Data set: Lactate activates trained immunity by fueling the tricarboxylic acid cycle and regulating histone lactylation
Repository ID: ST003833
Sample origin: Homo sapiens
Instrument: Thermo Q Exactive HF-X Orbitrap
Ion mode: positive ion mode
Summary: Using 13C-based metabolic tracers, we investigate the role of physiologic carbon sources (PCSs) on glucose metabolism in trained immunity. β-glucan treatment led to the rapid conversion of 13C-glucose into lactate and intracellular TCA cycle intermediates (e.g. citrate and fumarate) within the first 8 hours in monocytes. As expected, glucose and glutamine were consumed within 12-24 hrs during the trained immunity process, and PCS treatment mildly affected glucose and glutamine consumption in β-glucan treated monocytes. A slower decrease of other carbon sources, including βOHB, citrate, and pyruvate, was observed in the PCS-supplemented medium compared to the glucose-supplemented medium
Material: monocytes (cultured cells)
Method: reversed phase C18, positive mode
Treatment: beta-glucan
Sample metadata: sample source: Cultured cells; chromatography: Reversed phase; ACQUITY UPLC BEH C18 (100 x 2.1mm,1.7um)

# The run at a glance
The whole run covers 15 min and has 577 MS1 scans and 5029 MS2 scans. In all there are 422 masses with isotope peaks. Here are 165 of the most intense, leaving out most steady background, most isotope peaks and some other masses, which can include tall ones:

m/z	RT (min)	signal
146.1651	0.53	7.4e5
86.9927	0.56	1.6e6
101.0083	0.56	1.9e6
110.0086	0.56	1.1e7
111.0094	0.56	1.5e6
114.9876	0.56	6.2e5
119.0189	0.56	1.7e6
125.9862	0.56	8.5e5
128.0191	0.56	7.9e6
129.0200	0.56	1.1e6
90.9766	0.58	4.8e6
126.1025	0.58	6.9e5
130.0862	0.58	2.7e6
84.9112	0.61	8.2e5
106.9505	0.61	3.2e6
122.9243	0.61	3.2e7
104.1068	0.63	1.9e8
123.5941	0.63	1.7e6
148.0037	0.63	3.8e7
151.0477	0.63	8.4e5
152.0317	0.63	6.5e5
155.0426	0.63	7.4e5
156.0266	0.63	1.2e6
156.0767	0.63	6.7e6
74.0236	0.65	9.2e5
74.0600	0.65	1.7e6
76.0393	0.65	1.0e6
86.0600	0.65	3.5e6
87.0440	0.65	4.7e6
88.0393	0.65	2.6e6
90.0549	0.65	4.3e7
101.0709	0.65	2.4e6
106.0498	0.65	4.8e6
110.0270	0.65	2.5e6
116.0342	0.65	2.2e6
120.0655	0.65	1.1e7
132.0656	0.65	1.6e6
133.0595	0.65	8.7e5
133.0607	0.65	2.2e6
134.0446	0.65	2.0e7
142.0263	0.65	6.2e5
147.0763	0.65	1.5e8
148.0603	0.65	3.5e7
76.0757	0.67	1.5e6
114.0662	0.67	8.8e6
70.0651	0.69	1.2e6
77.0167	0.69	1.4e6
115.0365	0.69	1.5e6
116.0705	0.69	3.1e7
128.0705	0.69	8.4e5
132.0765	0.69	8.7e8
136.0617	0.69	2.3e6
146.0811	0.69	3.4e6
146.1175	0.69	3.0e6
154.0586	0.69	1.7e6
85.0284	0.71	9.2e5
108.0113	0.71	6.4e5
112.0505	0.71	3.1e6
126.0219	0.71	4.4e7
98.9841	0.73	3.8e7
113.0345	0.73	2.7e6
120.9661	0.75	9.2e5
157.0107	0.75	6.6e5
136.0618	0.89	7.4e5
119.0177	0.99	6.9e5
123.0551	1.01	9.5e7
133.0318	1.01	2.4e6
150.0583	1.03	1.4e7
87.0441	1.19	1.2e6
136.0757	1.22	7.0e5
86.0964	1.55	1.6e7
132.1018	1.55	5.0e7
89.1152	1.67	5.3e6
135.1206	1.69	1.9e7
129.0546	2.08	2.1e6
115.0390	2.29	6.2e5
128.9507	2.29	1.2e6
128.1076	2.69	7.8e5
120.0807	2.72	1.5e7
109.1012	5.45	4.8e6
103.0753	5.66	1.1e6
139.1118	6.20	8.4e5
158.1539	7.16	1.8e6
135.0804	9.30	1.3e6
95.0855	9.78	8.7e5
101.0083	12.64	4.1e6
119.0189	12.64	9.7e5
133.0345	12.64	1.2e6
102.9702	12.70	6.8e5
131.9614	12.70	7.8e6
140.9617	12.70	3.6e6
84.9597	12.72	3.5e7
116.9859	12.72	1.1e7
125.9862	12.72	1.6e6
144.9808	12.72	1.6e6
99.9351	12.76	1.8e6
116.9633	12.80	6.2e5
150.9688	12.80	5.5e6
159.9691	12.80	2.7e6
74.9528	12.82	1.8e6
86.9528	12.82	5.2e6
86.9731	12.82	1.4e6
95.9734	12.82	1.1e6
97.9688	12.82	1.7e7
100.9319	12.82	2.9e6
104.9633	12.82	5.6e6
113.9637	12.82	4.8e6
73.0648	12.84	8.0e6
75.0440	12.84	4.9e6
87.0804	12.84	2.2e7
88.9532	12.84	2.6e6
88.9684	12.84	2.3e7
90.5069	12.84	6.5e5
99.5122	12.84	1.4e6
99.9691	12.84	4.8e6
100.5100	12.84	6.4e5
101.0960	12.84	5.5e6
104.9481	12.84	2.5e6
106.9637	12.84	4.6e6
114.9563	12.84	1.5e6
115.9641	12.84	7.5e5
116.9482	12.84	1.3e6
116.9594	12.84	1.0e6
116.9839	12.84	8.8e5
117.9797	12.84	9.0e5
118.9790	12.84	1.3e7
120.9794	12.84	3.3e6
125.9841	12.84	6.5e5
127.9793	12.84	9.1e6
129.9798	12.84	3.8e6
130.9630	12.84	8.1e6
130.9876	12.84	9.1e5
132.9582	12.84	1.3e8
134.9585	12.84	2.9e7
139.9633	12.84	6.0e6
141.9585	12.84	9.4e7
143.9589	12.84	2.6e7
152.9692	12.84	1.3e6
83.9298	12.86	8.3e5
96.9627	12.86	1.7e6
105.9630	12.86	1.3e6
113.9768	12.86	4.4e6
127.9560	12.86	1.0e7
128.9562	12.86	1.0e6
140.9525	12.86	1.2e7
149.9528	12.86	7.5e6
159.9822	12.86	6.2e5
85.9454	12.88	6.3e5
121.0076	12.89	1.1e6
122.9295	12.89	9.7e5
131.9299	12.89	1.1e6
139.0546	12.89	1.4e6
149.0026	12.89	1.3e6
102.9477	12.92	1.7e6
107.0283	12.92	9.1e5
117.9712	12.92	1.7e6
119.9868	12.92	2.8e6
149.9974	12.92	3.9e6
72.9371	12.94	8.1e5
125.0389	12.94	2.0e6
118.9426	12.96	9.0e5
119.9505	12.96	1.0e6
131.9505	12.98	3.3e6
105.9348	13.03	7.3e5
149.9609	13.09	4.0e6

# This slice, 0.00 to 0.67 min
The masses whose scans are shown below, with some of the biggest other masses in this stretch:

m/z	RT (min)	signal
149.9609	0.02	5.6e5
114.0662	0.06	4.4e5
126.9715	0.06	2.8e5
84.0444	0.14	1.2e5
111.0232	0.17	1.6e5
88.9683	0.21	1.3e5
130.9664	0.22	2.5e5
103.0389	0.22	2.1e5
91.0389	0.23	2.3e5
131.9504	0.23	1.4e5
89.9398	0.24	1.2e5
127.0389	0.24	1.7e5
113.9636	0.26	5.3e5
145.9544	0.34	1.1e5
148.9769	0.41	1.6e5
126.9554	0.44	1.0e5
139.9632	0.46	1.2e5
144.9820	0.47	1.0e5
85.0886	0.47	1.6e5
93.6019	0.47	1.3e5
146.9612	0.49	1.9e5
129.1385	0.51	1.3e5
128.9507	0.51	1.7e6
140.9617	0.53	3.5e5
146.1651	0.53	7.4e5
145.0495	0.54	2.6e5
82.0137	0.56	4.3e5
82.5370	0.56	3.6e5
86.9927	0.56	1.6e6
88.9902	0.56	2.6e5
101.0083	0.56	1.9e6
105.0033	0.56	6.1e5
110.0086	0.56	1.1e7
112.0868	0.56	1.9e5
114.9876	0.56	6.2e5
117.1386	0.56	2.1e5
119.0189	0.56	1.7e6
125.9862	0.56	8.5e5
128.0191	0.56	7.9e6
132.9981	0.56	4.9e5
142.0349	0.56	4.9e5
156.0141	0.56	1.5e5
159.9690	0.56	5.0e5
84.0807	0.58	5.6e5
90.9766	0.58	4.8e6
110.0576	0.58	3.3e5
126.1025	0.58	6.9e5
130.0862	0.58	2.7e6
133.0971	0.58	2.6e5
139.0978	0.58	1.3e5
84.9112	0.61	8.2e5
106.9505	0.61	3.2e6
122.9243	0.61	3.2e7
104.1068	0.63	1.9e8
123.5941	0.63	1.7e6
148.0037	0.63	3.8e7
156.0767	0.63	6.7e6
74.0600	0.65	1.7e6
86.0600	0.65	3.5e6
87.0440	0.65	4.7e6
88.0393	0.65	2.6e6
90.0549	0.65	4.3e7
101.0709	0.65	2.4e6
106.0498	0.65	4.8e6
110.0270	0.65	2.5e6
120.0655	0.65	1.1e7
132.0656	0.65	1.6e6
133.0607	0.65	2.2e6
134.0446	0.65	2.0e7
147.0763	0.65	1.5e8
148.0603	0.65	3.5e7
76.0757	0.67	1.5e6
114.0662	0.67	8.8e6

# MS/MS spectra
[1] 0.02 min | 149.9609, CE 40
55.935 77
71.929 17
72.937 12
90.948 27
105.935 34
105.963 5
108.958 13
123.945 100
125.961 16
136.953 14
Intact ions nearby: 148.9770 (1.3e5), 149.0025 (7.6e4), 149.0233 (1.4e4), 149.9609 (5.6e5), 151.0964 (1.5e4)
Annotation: Likely inorganic or metal-containing ion. Confidence 0.80.

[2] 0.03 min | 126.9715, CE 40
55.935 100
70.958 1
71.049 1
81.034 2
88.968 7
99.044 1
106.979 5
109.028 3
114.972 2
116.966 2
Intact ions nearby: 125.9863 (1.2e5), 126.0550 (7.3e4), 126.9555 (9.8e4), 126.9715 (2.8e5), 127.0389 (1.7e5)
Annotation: Likely inorganic or metal-containing ion. Confidence 0.80. The spectrum may be mixed.

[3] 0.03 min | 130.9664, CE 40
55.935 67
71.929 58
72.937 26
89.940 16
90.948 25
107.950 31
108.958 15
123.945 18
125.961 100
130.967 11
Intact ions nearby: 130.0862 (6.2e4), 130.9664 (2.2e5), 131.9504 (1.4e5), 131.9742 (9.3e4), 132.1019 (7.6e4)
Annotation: Likely inorganic or metal-containing ion. Confidence 0.80.

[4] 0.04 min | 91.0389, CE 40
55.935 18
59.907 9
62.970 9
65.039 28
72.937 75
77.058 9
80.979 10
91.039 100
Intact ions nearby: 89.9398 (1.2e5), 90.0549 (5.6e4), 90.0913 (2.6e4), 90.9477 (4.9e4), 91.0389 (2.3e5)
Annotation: C3H7O3+; most likely C3H6O3 as [M+H]+. No structure assigned.

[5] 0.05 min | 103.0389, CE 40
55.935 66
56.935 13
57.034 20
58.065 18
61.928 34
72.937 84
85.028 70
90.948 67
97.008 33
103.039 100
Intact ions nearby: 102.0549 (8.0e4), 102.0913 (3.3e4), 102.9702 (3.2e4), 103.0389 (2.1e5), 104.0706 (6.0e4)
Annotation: C4H7O3+; most likely C4H6O3 as [M+H]+. No structure assigned. Much of the strong signal is not assigned to this ion.

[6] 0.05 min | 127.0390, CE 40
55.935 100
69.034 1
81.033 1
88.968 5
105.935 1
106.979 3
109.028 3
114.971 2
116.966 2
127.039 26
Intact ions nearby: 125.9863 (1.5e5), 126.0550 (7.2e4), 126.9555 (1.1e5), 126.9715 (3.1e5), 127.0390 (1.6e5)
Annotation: Best ion formula, uncertain: C6H7O3+. Much of the strong signal is not assigned to this ion. The spectrum may be mixed.

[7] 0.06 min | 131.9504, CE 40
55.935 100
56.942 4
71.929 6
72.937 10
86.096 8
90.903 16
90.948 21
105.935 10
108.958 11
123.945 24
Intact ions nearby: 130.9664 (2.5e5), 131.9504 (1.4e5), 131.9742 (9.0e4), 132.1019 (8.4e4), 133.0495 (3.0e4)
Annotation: Likely inorganic or metal-containing ion. Confidence 0.80. The spectrum may be mixed.

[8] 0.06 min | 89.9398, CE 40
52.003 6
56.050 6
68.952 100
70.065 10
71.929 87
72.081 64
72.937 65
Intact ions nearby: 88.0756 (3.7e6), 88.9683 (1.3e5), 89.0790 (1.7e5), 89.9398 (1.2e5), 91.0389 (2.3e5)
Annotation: Likely inorganic or metal-containing ion. Confidence 0.80. The spectrum may be mixed.

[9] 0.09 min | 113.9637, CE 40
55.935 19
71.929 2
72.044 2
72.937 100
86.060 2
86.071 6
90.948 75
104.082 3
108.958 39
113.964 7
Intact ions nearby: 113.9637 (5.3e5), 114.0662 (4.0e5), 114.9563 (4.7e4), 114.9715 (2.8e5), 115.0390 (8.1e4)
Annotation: Probably not a sample metabolite as such: iron adduct ion, FeC2H4NO+. Confidence 0.97.

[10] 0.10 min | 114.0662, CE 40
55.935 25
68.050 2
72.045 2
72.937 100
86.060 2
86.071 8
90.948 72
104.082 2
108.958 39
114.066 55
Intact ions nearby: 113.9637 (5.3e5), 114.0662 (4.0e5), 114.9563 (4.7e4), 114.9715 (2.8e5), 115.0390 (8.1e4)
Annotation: Best ion formula, uncertain: C4H8N3O+. The call may need more than this one scan. Much of the strong signal is not assigned to this ion. The spectrum may be mixed.

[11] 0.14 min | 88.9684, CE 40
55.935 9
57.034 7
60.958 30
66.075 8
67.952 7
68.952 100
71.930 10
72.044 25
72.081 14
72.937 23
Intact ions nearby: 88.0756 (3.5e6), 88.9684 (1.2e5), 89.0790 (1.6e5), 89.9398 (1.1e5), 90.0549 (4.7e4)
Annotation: Likely inorganic or metal-containing ion. Confidence 0.80. The spectrum may be mixed.

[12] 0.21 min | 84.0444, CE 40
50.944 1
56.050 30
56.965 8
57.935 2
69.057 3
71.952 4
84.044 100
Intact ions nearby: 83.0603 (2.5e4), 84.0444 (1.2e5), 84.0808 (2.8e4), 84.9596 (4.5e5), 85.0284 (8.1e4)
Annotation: C4H6NO+; most likely C4H5NO as [M+H]+. No structure assigned. Confidence 0.86.
Assigned peaks: 56.050 C3H6N+ (loss of CO); 84.044 precursor

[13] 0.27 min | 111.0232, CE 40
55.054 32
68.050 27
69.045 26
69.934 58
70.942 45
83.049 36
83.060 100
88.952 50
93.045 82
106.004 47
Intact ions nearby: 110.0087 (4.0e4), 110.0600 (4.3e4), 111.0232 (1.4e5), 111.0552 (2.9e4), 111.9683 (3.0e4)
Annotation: No confident formula. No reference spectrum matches.

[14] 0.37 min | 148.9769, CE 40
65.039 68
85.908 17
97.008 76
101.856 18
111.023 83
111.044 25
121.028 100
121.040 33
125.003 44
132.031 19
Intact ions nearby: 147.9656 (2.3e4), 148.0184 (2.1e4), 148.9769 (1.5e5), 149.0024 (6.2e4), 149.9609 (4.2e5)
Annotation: No confident formula. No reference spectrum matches.

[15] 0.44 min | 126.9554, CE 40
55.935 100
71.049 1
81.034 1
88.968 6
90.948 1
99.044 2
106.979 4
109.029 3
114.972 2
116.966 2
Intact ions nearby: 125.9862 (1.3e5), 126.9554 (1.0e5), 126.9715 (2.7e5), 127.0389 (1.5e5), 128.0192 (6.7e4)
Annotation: Likely inorganic or metal-containing ion. Confidence 0.80. The spectrum may be mixed.

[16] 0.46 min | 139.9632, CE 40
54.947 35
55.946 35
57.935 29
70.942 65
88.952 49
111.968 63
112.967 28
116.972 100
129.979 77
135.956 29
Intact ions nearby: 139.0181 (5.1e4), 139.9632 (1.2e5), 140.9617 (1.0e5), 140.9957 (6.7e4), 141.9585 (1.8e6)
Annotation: Likely inorganic or metal-containing ion. Confidence 0.80.

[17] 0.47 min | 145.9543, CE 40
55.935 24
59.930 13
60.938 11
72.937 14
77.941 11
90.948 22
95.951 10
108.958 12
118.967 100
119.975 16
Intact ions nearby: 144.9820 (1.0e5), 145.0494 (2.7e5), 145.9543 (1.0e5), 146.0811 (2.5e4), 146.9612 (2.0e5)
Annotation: Likely inorganic or metal-containing ion. Confidence 0.80.

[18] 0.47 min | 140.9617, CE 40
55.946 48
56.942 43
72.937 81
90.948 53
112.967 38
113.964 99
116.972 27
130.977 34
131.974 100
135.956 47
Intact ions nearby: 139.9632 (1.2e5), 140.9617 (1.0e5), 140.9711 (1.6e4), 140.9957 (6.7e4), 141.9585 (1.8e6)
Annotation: Likely inorganic or metal-containing ion. Confidence 0.80. The spectrum may be mixed.

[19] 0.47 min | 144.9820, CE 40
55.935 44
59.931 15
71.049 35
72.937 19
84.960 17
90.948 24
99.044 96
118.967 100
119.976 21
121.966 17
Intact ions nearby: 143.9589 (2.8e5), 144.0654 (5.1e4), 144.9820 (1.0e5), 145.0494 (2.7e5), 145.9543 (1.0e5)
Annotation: Likely inorganic or metal-containing ion. Confidence 0.65. The spectrum may be mixed.

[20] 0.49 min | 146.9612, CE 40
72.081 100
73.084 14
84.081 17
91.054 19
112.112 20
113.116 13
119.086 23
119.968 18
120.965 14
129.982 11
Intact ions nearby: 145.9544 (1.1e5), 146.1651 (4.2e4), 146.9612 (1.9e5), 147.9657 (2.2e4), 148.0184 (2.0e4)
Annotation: No confident formula. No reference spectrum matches.

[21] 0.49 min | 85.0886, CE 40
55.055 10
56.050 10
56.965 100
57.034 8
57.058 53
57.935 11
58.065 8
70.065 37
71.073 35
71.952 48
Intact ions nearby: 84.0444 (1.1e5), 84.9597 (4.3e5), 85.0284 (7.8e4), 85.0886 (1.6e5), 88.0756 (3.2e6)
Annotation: Losses from the precursor: C2H4 to 57.058. No confident formula. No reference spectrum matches. The spectrum may be mixed.

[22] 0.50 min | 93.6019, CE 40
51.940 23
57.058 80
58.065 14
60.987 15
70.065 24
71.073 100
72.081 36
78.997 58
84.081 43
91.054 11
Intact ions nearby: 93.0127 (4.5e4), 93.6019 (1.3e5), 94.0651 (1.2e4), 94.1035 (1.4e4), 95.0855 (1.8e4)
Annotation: No confident formula. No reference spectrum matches.

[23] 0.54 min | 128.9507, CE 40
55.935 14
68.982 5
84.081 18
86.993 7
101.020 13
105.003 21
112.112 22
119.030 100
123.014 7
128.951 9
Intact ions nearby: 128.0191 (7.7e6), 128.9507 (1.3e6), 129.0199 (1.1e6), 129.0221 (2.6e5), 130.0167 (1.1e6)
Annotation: Likely inorganic or metal-containing ion. This scan alone may not settle the call. Confidence 0.78. The spectrum may be mixed.

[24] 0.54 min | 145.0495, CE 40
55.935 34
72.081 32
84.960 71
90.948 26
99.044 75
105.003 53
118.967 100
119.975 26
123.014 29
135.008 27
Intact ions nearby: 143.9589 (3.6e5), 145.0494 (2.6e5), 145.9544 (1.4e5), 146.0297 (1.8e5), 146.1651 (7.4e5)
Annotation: Best ion formula, uncertain: C6H9O4+. Much of the strong signal is not assigned to this ion.

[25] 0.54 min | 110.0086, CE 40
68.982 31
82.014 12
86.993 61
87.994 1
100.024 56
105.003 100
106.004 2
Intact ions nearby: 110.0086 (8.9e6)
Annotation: Probably not a sample metabolite as such: magnesium adduct ion, MgC3H4NO2+. Confidence 0.97.

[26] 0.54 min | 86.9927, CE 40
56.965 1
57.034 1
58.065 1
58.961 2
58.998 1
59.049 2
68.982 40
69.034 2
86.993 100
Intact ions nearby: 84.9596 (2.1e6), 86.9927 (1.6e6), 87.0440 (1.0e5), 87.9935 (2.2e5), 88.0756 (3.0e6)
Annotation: Likely inorganic or metal-containing ion. Confidence 0.80.

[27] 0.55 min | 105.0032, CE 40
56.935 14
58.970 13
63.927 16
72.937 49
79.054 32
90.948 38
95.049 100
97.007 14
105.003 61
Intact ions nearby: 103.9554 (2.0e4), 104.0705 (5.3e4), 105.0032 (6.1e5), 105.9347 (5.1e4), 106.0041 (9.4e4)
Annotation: No confident formula. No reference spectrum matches.

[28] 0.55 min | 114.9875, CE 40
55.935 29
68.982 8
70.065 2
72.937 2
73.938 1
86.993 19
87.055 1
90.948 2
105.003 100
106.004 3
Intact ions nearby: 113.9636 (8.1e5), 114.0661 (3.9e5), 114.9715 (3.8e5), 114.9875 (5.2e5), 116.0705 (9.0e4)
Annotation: Probably not a sample metabolite as such: magnesium adduct ion, MgC2H3O4+. Confidence 0.84. The spectrum may be mixed.

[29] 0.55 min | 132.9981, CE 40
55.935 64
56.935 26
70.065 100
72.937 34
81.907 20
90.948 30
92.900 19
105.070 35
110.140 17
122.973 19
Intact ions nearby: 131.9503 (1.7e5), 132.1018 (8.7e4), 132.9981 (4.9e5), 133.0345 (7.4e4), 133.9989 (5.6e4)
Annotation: Likely inorganic or metal-containing ion. Confidence 0.65.

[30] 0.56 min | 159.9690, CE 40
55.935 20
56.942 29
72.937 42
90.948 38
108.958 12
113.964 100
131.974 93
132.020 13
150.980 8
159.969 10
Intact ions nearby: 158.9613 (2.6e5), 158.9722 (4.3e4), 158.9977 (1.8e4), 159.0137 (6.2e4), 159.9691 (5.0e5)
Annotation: Likely inorganic or metal-containing ion. Confidence 0.80.

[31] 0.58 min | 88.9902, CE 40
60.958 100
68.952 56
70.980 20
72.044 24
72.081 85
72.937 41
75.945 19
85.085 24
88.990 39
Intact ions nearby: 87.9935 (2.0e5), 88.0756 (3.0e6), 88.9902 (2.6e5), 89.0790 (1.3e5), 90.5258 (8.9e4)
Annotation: Likely inorganic or metal-containing ion. Confidence 0.65. The spectrum may be mixed.

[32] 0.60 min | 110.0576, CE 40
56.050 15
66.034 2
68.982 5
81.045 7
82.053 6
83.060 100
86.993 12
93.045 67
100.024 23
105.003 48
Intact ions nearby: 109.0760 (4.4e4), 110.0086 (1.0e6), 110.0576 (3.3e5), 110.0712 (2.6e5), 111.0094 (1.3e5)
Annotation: No confident formula. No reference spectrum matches. The spectrum may be mixed.

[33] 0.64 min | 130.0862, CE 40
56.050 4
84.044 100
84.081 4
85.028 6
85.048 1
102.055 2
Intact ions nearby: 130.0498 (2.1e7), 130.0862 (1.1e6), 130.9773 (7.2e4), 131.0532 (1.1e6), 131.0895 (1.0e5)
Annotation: Tentatively Pipecolic acid, O=C(O)C1CCCCN1 (C6H11NO2, [M+H]+). Confidence 0.65. Likely class: Carboxylic acids and derivatives. The spectrum may be mixed.
Chance of each structure for C6H11NO2 [M+H]+: Pipecolic acid, O=C(O)C1CCCCN1, p=0.65; other, p=0.35
Assigned peaks: 84.044 C4H6NO+ (loss of C2H6O); 85.028 C4H5O2+ (loss of C2H7N)

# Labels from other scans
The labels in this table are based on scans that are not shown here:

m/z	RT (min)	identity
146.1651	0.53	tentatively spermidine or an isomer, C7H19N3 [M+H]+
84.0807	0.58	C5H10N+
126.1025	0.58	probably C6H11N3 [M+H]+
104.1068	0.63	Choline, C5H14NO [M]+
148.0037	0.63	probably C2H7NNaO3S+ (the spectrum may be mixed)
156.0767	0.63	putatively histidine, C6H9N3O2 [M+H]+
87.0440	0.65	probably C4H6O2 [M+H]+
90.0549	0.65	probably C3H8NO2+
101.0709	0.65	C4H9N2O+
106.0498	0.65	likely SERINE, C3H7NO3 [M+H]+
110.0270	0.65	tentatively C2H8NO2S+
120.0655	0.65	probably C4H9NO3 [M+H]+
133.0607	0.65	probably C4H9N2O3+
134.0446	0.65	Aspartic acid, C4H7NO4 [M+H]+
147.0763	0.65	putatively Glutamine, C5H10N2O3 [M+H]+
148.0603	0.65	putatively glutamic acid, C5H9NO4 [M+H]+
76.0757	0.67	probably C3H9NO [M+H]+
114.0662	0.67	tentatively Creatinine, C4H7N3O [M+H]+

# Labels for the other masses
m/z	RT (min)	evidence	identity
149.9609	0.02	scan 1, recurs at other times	probably an inorganic or metal-containing ion (perhaps background, or a peak's tail)
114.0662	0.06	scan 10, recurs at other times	tentatively C4H8N3O+ (the spectrum may be mixed) (perhaps background, or a peak's tail)
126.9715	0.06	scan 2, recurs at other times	probably an inorganic or metal-containing ion (perhaps background, or a peak's tail)
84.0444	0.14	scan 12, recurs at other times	probably C4H5NO [M+H]+ (perhaps background, or a peak's tail)
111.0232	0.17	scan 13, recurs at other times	not assigned (perhaps background, or a peak's tail)
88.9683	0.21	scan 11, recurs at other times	probably an inorganic or metal-containing ion (perhaps background, or a peak's tail)
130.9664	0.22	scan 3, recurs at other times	probably an inorganic or metal-containing ion (perhaps background, or a peak's tail)
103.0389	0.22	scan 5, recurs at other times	probably C4H6O3 [M+H]+ (the spectrum may be mixed) (perhaps background, or a peak's tail)
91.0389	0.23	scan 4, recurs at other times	probably C3H6O3 [M+H]+ (perhaps background, or a peak's tail)
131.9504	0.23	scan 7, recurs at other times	probably an inorganic or metal-containing ion (perhaps background, or a peak's tail)
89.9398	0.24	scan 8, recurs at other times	probably an inorganic or metal-containing ion (perhaps background, or a peak's tail)
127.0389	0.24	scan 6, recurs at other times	tentatively C6H7O3+ (the spectrum may be mixed) (perhaps background, or a peak's tail)
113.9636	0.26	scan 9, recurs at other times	probably an iron adduct ion (perhaps background, or a peak's tail)
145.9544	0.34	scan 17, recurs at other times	probably an inorganic or metal-containing ion (perhaps background, or a peak's tail)
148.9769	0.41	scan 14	not assigned
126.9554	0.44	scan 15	probably an inorganic or metal-containing ion
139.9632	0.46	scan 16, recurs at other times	probably an inorganic or metal-containing ion (perhaps background, or a peak's tail)
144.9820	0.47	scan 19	probably an inorganic or metal-containing ion
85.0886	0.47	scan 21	not assigned
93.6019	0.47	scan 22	not assigned
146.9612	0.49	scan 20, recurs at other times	not assigned (perhaps background, or a peak's tail)
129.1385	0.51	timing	probably [M+H-NH3]+ of the molecule that gives 146.1651 (tentatively spermidine or an isomer)
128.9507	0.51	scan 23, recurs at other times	probably an inorganic or metal-containing ion (perhaps background, or a peak's tail)
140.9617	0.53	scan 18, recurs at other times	probably an inorganic or metal-containing ion (perhaps background, or a peak's tail)
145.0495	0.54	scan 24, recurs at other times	tentatively C6H9O4+ (the spectrum may be mixed) (perhaps background, or a peak's tail)
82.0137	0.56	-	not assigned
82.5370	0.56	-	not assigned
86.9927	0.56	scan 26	probably an inorganic or metal-containing ion
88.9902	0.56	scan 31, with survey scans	probably an isotope peak of 86.9927
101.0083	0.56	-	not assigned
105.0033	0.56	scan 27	not assigned
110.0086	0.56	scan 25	probably a magnesium adduct ion
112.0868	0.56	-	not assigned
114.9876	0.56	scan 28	probably a magnesium adduct ion
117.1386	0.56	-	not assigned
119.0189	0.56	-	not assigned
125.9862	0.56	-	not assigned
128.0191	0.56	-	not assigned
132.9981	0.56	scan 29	probably an inorganic or metal-containing ion
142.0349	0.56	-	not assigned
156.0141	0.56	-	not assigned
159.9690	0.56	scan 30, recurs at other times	probably an inorganic or metal-containing ion (perhaps background, or a peak's tail)
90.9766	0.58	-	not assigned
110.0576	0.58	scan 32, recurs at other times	not assigned (perhaps background, or a peak's tail)
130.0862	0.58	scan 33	tentatively Pipecolic acid, C6H11NO2 [M+H]+ (the spectrum may be mixed)
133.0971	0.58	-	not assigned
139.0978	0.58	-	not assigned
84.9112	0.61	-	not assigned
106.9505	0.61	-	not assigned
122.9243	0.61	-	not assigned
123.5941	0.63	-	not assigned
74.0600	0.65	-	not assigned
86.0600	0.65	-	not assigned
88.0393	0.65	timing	probably [M+H-H2O]+ of the molecule that gives 106.0498 (likely SERINE)
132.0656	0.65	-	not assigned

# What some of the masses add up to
- At 0.53 min, 2 masses probably come from one molecule, tentatively spermidine or an isomer (C7H19N3): 146.1651 [M+H]+ and 129.1385 [M+H-NH3]+.
- At 0.65 min, 2 masses probably come from one molecule, likely SERINE (C3H7NO3): 106.0498 [M+H]+ and 88.0393 [M+H-H2O]+.